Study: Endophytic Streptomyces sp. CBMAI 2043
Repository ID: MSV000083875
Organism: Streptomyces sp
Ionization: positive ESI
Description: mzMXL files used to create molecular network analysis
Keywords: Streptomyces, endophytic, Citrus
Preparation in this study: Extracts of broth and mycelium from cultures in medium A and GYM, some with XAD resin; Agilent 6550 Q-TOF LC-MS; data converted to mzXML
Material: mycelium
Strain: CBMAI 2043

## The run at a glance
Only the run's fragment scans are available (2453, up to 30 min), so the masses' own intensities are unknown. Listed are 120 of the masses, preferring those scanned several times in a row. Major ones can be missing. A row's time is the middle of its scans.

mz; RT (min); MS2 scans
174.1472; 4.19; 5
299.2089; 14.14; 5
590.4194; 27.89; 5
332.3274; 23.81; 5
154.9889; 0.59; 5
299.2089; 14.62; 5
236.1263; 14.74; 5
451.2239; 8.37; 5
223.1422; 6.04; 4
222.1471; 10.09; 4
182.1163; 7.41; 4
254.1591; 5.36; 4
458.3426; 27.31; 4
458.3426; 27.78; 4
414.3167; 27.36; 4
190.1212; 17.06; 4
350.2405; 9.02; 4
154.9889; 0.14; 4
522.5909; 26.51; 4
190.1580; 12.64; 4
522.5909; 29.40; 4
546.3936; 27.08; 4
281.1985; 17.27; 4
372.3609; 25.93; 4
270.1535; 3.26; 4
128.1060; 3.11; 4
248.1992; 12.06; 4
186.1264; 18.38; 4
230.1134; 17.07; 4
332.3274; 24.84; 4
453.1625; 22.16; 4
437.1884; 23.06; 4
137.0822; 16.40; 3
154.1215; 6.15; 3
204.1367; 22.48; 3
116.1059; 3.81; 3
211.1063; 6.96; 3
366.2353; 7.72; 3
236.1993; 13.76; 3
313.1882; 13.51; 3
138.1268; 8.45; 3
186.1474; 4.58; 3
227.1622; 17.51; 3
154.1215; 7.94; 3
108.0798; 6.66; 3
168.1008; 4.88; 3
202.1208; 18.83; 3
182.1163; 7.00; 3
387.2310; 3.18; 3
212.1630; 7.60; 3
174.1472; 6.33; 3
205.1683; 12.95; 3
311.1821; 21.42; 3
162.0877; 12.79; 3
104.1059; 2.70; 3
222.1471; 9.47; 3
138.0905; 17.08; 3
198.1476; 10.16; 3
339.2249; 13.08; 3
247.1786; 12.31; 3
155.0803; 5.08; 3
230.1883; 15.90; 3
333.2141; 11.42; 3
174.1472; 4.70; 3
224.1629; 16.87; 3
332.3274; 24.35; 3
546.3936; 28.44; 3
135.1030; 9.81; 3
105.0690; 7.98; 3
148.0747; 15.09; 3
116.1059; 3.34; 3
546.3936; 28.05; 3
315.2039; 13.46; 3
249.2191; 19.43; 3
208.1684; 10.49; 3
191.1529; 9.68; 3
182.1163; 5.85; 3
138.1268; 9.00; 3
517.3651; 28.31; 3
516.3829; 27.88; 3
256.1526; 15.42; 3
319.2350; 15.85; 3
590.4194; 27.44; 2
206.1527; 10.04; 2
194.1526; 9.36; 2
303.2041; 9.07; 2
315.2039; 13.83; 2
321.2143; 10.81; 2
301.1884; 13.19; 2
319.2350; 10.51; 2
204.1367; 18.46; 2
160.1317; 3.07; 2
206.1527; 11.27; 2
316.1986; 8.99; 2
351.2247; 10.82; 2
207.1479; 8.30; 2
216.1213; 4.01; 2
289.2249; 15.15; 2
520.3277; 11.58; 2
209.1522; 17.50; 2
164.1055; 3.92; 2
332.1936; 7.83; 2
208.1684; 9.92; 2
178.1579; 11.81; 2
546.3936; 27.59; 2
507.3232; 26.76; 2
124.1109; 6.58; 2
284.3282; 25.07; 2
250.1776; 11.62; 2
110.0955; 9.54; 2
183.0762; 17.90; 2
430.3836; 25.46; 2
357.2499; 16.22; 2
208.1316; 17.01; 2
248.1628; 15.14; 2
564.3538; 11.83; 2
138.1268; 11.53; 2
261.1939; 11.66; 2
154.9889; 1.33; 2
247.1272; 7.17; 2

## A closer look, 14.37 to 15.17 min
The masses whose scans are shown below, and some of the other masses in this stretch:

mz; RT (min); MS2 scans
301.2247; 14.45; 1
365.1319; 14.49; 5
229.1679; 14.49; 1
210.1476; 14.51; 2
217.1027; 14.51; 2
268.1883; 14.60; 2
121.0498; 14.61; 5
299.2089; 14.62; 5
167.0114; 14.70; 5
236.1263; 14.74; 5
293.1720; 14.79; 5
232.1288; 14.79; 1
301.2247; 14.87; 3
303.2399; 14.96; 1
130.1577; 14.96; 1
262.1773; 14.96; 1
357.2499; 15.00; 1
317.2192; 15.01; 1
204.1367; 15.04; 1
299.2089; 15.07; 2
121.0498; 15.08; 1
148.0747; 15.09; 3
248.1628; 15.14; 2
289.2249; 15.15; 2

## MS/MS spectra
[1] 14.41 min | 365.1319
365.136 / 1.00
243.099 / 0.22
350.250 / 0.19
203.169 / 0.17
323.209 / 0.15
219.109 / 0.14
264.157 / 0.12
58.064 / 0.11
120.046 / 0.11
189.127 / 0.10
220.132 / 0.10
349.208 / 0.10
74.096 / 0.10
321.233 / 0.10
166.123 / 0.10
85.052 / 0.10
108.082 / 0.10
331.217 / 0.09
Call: Small ions: 74.096 C4H12N+.

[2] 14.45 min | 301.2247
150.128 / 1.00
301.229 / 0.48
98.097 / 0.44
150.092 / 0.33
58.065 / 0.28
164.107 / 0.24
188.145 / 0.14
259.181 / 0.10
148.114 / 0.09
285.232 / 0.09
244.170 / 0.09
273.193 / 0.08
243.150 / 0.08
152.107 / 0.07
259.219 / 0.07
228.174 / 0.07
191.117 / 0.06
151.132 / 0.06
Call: Best ion formula, uncertain: C19H29N2O+. (p = 0.66).
Peak formulas, by exact mass: 301.229 = precursor; 259.181 = C16H23N2O+ (loss of C3H6); 244.170 = C16H22NO+ (loss of C3H7N); 243.150 = C15H19N2O+ (loss of C4H10); 228.174 = C16H22N+ (loss of C3H7NO); 191.117 = C11H15N2O+; 164.107 = C10H14NO+; 152.107 = C9H14NO+; 150.128 = C10H16N+; 150.092 = C9H12NO+; 98.097 = C6H12N+; 58.065 = C3H8N+

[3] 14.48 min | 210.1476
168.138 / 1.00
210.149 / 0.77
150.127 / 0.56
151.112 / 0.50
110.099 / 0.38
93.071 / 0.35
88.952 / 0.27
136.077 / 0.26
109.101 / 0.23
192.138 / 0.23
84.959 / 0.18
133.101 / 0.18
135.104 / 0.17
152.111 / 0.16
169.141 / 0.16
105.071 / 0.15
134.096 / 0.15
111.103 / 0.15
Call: Composition C12H20NO2+; not identified further. (p = 0.98).
Peak formulas, by exact mass: 210.149 = precursor; 192.138 = C12H18NO+ (loss of H2O); 168.138 = C10H18NO+ (loss of C2H2O); 151.112 = C10H15O+ (loss of C2H5NO); 150.127 = C10H16N+ (loss of C2H4O2); 135.104 = C9H13N+•; 134.096 = C9H12N+ (loss of C3H8O2); 133.101 = C10H13+ (loss of C2H7NO2); 109.101 = C8H13+; 93.071 = C7H9+

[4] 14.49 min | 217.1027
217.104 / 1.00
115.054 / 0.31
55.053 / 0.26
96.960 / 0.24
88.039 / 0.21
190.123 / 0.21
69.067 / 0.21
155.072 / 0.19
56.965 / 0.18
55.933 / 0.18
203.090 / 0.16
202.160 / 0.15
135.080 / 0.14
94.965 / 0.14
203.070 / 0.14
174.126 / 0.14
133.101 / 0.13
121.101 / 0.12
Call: Small ions: 133.101 C10H13+, 121.101 C9H13+, 115.054 C9H7+.

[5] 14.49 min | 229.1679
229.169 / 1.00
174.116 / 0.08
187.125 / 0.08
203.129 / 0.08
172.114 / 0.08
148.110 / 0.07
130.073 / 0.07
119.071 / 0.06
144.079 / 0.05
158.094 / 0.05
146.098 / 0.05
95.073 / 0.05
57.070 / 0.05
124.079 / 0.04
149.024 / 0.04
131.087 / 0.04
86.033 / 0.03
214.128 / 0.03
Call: [M+H]+ of C15H20N2; best candidate, uncertain: Vabicaserin, c1cc2c3c(c1)C1CCCC1CN3CCNC2.

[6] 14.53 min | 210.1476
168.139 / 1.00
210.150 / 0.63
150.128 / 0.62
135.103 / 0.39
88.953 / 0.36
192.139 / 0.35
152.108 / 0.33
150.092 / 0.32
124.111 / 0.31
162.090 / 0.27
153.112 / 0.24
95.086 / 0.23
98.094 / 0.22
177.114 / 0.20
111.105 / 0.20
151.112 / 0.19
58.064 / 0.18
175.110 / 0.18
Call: Composition C12H20NO2+; not identified further.

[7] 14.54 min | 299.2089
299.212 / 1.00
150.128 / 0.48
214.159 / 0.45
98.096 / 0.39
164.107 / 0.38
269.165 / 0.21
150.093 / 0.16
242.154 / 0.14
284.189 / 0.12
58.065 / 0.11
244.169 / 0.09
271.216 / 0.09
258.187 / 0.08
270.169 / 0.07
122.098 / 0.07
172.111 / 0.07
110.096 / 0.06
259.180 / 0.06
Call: Neutral losses: CO to 271.216. Formula candidates: C19H27N2O+ 0.54. Top candidate: [M+H]+ of C19H26N2O. If C19H27N2O+: assigned ions: 271.216 C18H27N2+, 269.165 C17H21N2O+, 259.180 C16H23N2O+, 244.169 C16H22NO+, 242.154 C16H20NO+, 214.159 C15H20N+, 164.107 C10H14NO+, 150.128 C10H16N+, 110.096 C7H12N+, 98.096 C6H12N+, 58.065 C3H8N+.

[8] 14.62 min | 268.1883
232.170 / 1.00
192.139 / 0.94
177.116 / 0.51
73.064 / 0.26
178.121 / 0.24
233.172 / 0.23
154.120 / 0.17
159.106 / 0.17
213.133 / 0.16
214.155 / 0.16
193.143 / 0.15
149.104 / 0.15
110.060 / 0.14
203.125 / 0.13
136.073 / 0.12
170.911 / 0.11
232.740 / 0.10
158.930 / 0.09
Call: C15H26NO3+; most likely C15H25NO3 as [M+H]+. No structure assigned. (p = 0.78).
Peak formulas, by exact mass: 232.170 = C15H22NO+ (loss of 2 H2O); 192.139 = C12H18NO+ (loss of C3H8O2); 177.116 = C11H15NO+•; 110.060 = C6H8NO+; 73.064 = C4H9O+

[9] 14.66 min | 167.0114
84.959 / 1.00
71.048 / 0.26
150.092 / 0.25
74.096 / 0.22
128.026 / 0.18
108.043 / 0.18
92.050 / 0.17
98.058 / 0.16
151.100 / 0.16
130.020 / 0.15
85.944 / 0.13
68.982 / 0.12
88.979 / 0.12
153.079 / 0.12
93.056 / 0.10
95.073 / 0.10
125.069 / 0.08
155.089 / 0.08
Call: Unknown.

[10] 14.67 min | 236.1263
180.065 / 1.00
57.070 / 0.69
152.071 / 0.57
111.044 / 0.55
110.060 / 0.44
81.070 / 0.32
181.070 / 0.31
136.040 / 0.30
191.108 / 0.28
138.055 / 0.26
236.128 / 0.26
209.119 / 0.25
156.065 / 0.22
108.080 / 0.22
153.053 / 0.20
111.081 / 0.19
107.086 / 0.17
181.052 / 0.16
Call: C13H18NO3+; most likely C13H17NO3 as [M+H]+. No structure assigned. (p = 0.91).
Peak formulas, by exact mass: 236.128 = precursor; 180.065 = C9H10NO3+ (loss of C4H8); 156.065 = C7H10NO3+ (loss of C6H8); 152.071 = C8H10NO2+ (loss of C5H8O); 138.055 = C7H8NO2+ (loss of C6H10O); 136.040 = C7H6NO2+; 111.081 = C7H11O+; 111.044 = C6H7O2+; 110.060 = C6H8NO+; 108.080 = C7H10N+; 107.086 = C8H11+; 81.070 = C6H9+; 57.070 = C4H9+

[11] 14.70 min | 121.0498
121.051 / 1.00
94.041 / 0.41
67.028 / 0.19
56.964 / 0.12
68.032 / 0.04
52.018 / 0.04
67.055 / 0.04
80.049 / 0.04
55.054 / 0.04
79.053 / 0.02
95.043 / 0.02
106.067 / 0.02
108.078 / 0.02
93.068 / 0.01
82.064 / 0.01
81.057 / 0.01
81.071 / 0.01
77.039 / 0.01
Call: C5H5N4+; most likely C5H4N4 as [M+H]+. No structure assigned. The call may need more than this one scan. (p = 0.70).
Peak formulas, by exact mass: 121.051 = precursor; 94.041 = C4H4N3+ (loss of HCN); 67.028 = C3H3N2+ (loss of C2H2N2); 52.018 = C3H2N+ (loss of C2H3N3)
Possible structures for C5H4N4 [M+H]+ (probability): Purine, c1ncc2nc[nH]c2n1, p=51%; other, p=49%

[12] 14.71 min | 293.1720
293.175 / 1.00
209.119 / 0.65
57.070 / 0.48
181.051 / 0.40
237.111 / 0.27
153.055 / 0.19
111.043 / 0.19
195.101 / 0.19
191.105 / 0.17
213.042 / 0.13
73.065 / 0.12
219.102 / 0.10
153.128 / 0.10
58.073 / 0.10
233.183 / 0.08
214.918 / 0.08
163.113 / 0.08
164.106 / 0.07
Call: Neutral losses: C4H8 to 237.111. Small ions: 153.128 C10H17O+, 57.070 C4H9+.

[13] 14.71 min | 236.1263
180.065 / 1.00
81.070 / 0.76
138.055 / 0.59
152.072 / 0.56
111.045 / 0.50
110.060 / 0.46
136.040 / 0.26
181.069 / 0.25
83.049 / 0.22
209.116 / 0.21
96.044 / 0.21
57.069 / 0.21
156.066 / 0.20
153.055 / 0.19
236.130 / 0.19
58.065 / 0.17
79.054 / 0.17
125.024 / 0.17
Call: C13H18NO3+; most likely C13H17NO3 as [M+H]+. No structure assigned. (p = 0.92).
Peak formulas, by exact mass: 236.130 = precursor; 180.065 = C9H10NO3+ (loss of C4H8); 156.066 = C7H10NO3+ (loss of C6H8); 153.055 = C8H9O3+ (loss of C5H9N); 152.072 = C8H10NO2+ (loss of C5H8O); 138.055 = C7H8NO2+ (loss of C6H10O); 136.040 = C7H6NO2+; 125.024 = C6H5O3+; 111.045 = C6H7O2+; 110.060 = C6H8NO+; 96.044 = C5H6NO+; 83.049 = C5H7O+; 81.070 = C6H9+; 79.054 = C6H7+; 58.065 = C3H8N+; 57.069 = C4H9+

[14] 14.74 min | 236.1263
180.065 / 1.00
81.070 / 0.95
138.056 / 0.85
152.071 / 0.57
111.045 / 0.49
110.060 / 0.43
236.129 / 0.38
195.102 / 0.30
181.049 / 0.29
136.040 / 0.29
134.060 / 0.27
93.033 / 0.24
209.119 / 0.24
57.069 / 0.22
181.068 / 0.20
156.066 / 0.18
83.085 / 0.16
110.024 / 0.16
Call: Composition C13H18NO3+; not identified further. (p = 0.99).
Peak formulas, by exact mass: 236.129 = precursor; 195.102 = C11H15O3+ (loss of C2H3N); 180.065 = C9H10NO3+ (loss of C4H8); 156.066 = C7H10NO3+ (loss of C6H8); 152.071 = C8H10NO2+ (loss of C5H8O); 138.056 = C7H8NO2+ (loss of C6H10O); 136.040 = C7H6NO2+; 134.060 = C8H8NO+; 111.045 = C6H7O2+; 110.060 = C6H8NO+; 110.024 = C5H4NO2+; 93.033 = C6H5O+; 83.085 = C6H11+; 81.070 = C6H9+; 57.069 = C4H9+

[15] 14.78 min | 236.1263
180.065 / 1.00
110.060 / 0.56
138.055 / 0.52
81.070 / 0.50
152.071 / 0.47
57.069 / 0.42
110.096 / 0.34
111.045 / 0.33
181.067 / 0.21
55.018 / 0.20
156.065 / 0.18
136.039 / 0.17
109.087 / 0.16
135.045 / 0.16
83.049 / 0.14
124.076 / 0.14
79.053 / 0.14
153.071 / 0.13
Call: C13H18NO3+; most likely C13H17NO3 as [M+H]+. No structure assigned. (p = 0.91).
Peak formulas, by exact mass: 180.065 = C9H10NO3+ (loss of C4H8); 156.065 = C7H10NO3+ (loss of C6H8); 152.071 = C8H10NO2+ (loss of C5H8O); 138.055 = C7H8NO2+ (loss of C6H10O); 136.039 = C7H6NO2+; 124.076 = C7H10NO+; 111.045 = C6H7O2+; 110.096 = C7H12N+; 110.060 = C6H8NO+; 83.049 = C5H7O+; 81.070 = C6H9+; 79.053 = C6H7+; 57.069 = C4H9+; 55.018 = C3H3O+

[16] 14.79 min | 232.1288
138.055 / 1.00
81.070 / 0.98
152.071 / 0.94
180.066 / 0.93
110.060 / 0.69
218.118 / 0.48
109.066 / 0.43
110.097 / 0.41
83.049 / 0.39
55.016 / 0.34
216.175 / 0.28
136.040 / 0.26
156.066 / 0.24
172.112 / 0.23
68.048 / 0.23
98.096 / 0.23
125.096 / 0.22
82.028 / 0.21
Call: Small ions: 156.066 C7H10NO3+, 98.096 C6H12N+, 82.028 C4H4NO+, 81.070 C6H9+.

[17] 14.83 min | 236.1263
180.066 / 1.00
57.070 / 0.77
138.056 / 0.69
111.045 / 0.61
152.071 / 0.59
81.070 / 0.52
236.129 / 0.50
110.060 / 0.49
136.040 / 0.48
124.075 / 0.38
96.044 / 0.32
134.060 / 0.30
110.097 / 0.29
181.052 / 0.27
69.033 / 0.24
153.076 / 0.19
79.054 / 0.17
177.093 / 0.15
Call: C13H18NO3+; most likely C13H17NO3 as [M+H]+. No structure assigned. (p = 0.92).
Peak formulas, by exact mass: 236.129 = precursor; 180.066 = C9H10NO3+ (loss of C4H8); 152.071 = C8H10NO2+ (loss of C5H8O); 138.056 = C7H8NO2+ (loss of C6H10O); 136.040 = C7H6NO2+; 134.060 = C8H8NO+; 124.075 = C7H10NO+; 111.045 = C6H7O2+; 110.097 = C7H12N+; 110.060 = C6H8NO+; 96.044 = C5H6NO+; 81.070 = C6H9+; 79.054 = C6H7+; 69.033 = C4H5O+; 57.070 = C4H9+

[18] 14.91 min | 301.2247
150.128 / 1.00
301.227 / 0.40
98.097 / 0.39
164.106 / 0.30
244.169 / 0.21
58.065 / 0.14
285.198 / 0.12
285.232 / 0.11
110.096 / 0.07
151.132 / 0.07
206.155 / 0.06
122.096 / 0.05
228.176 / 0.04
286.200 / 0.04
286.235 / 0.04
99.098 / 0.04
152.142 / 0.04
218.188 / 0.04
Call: Best ion formula, uncertain: C19H29N2O+. (p = 0.66).
Peak formulas, by exact mass: 301.227 = precursor; 285.198 = C18H25N2O+ (loss of CH4); 244.169 = C16H22NO+ (loss of C3H7N); 206.155 = C13H20NO+ (loss of C6H9N); 164.106 = C10H14NO+; 150.128 = C10H16N+; 122.096 = C8H12N+; 110.096 = C7H12N+; 98.097 = C6H12N+; 58.065 = C3H8N+

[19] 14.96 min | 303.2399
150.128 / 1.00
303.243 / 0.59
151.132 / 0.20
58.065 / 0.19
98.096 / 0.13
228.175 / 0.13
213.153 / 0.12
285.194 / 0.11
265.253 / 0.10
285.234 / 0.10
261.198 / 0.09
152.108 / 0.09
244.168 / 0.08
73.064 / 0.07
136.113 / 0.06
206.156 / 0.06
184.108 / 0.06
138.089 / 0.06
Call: C19H31N2O+; most likely C19H30N2O as [M+H]+. No structure assigned. (p = 0.78).
Peak formulas, by exact mass: 303.243 = precursor; 285.234 = C19H29N2+ (loss of H2O); 228.175 = C16H22N+ (loss of C3H9NO); 152.108 = C9H14NO+; 150.128 = C10H16N+; 136.113 = C9H14N+; 98.096 = C6H12N+; 73.064 = C4H9O+; 58.065 = C3H8N+

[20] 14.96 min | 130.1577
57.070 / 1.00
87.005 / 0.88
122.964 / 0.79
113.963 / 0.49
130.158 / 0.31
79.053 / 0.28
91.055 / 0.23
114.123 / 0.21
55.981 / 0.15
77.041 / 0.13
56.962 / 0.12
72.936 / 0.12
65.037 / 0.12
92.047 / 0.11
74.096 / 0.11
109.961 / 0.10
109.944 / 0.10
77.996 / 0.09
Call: Best ion formula, uncertain: C8H20N+. Some main peaks are unassigned, so the spectrum may be mixed.

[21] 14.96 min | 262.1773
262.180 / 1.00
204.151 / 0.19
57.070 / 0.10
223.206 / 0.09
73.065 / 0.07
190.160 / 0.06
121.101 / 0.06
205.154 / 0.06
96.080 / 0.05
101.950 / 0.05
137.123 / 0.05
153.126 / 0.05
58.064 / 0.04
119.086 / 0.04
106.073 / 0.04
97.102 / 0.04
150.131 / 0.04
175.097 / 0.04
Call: Best ion formula, uncertain: C16H24NO2+.

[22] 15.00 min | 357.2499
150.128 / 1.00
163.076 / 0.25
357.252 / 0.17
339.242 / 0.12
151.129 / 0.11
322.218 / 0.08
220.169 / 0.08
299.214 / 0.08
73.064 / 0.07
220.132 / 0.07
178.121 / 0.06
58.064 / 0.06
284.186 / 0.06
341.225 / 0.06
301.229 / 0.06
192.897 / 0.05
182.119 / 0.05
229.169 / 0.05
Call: Best ion formula, uncertain: C22H33N2O2+. (p = 0.66).
Peak formulas, by exact mass: 357.252 = precursor; 339.242 = C22H31N2O+ (loss of H2O); 322.218 = C22H28NO+ (loss of H2O + NH3); 301.229 = C19H29N2O+ (loss of C3H4O); 299.214 = C19H27N2O+ (loss of C3H6O); 220.169 = C14H22NO+; 220.132 = C13H18NO2+; 163.076 = C10H11O2+; 150.128 = C10H16N+; 73.064 = C4H9O+; 58.064 = C3H8N+

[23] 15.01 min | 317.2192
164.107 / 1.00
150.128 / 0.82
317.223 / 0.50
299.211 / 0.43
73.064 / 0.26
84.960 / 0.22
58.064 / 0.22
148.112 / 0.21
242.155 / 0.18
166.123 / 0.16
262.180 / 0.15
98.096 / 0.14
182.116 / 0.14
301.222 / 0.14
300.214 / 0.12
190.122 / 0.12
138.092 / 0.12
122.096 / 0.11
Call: Ion C19H29N2O2+; neutral C19H28N2O2, RDBE 7; structure open.
Peak formulas, by exact mass: 317.223 = precursor; 299.211 = C19H27N2O+ (loss of H2O); 262.180 = C16H24NO2+ (loss of C3H5N); 242.155 = C16H20NO+ (loss of C3H9NO); 190.122 = C12H16NO+; 166.123 = C10H16NO+; 164.107 = C10H14NO+; 150.128 = C10H16N+; 148.112 = C10H14N+; 138.092 = C8H12NO+; 122.096 = C8H12N+; 98.096 = C6H12N+; 73.064 = C4H9O+; 58.064 = C3H8N+

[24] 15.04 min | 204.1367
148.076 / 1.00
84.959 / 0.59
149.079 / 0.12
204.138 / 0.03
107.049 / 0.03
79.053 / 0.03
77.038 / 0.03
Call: Composition C13H18NO+; not identified further. (p = 0.99).
Peak formulas, by exact mass: 204.138 = precursor; 148.076 = C9H10NO+ (loss of C4H8)

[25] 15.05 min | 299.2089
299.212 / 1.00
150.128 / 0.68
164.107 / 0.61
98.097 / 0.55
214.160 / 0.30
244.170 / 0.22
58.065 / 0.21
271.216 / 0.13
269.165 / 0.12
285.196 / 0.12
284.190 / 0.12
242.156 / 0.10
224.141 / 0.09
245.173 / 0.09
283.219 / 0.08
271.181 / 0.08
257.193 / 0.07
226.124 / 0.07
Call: Precursor ion composition C19H27N2O+; no structure assigned.
Peak formulas, by exact mass: 299.212 = precursor; 285.196 = C18H25N2O+ (loss of CH2); 271.216 = C18H27N2+ (loss of CO); 271.181 = C17H23N2O+ (loss of C2H4); 269.165 = C17H21N2O+ (loss of C2H6); 244.170 = C16H22NO+ (loss of C3H5N); 226.124 = C15H16NO+ (loss of C4H11N); 214.160 = C15H20N+ (loss of C4H7NO); 164.107 = C10H14NO+; 150.128 = C10H16N+; 98.097 = C6H12N+; 58.065 = C3H8N+

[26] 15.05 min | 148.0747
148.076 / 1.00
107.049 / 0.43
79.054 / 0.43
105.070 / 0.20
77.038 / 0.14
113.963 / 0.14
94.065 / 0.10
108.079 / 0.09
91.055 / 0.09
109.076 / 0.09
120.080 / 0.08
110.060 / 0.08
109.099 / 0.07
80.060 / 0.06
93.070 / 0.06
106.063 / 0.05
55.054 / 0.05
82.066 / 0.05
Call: Composition C9H10NO+; not identified further. (p = 1.00).
Peak formulas, by exact mass: 148.076 = precursor; 120.080 = C8H10N+ (loss of CO); 110.060 = C6H8NO+ (loss of C3H2); 107.049 = C7H7O+ (loss of C2H3N); 105.070 = C8H9+ (loss of HNCO); 94.065 = C6H8N+ (loss of C3H2O); 93.070 = C7H9+ (loss of C2HNO); 91.055 = C7H7+ (loss of C2H3NO); 82.066 = C5H8N+ (loss of C4H2O); 79.054 = C6H7+ (loss of C3H3NO); 77.038 = C6H5+ (loss of C3H5NO); 55.054 = C4H7+ (loss of C5H3NO)

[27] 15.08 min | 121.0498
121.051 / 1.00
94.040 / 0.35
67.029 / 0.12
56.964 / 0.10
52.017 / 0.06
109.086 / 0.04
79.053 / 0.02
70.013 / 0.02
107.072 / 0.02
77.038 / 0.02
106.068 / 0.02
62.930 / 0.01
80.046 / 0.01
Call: C5H5N4+; most likely C5H4N4 as [M+H]+. No structure assigned. The call may need more than this one scan. (p = 0.70).
Peak formulas, by exact mass: 121.051 = precursor; 94.040 = C4H4N3+ (loss of HCN); 67.029 = C3H3N2+ (loss of C2H2N2)
Possible structures for C5H4N4 [M+H]+ (probability): Purine, c1ncc2nc[nH]c2n1, p=51%; other, p=49%

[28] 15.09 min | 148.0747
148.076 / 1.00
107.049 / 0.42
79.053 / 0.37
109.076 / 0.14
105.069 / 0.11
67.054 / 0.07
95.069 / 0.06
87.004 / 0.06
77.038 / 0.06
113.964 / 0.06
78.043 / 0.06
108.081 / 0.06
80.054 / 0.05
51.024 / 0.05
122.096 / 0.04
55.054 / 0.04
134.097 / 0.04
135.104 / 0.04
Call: Composition C9H10NO+; not identified further. (p = 1.00).
Peak formulas, by exact mass: 148.076 = precursor; 107.049 = C7H7O+ (loss of C2H3N); 105.069 = C8H9+ (loss of HNCO); 79.053 = C6H7+ (loss of C3H3NO); 77.038 = C6H5+ (loss of C3H5NO); 67.054 = C5H7+ (loss of C4H3NO); 55.054 = C4H7+ (loss of C5H3NO)

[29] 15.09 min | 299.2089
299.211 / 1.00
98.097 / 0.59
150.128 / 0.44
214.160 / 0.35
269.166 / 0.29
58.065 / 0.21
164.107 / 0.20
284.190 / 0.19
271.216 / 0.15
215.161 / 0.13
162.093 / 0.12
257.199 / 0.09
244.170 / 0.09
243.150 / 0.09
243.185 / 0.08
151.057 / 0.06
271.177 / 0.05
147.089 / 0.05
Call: Neutral losses: CO to 271.216, C4H8 to 243.150. Small ions: 164.107 C10H14NO+, 150.128 C10H16N+, 98.097 C6H12N+, 58.065 C3H8N+.

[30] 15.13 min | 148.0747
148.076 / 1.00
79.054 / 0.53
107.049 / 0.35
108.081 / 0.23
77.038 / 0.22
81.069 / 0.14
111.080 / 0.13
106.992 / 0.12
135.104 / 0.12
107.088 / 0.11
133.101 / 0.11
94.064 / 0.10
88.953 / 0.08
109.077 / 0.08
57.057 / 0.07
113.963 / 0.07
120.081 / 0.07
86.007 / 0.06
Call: Composition C9H10NO+; not identified further. (p = 0.96).
Peak formulas, by exact mass: 148.076 = precursor; 120.081 = C8H10N+ (loss of CO); 107.049 = C7H7O+ (loss of C2H3N); 81.069 = C6H9+ (loss of C3HNO); 79.054 = C6H7+ (loss of C3H3NO); 77.038 = C6H5+ (loss of C3H5NO)

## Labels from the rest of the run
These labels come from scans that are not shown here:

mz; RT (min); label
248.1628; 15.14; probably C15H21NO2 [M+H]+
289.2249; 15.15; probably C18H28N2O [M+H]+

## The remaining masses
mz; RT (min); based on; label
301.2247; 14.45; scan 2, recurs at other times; tentatively C19H29N2O+ (perhaps background, or a peak's tail)
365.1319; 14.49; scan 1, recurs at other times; unlabelled (perhaps background, or a peak's tail)
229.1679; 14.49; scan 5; tentatively Vabicaserin, C15H20N2 [M+H]+
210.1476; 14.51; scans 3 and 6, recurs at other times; C12H20NO2+ (perhaps background, or a peak's tail)
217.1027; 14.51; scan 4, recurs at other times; unlabelled (perhaps background, or a peak's tail)
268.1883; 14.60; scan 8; probably C15H25NO3 [M+H]+
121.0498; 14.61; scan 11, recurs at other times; probably C5H4N4 [M+H]+ (perhaps background, or a peak's tail)
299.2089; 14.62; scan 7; unlabelled
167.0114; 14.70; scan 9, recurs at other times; unlabelled (perhaps background, or a peak's tail)
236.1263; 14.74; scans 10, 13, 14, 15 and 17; probably C13H17NO3 [M+H]+
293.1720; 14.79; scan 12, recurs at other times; unlabelled (perhaps background, or a peak's tail)
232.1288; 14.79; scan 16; unlabelled
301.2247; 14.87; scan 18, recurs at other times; tentatively C19H29N2O+ (perhaps background, or a peak's tail)
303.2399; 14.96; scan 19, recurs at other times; probably C19H30N2O [M+H]+ (perhaps background, or a peak's tail)
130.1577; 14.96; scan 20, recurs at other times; tentatively C8H20N+ (the spectrum may be mixed) (perhaps background, or a peak's tail)
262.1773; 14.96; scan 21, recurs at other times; tentatively C16H24NO2+ (perhaps background, or a peak's tail)
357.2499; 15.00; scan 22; tentatively C22H33N2O2+
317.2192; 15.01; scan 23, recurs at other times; C19H29N2O2+ (perhaps background, or a peak's tail)
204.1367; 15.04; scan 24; C13H18NO+
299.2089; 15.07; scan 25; C19H27N2O+
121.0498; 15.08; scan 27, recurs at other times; probably C5H4N4 [M+H]+ (perhaps background, or a peak's tail)
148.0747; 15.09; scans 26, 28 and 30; C9H10NO+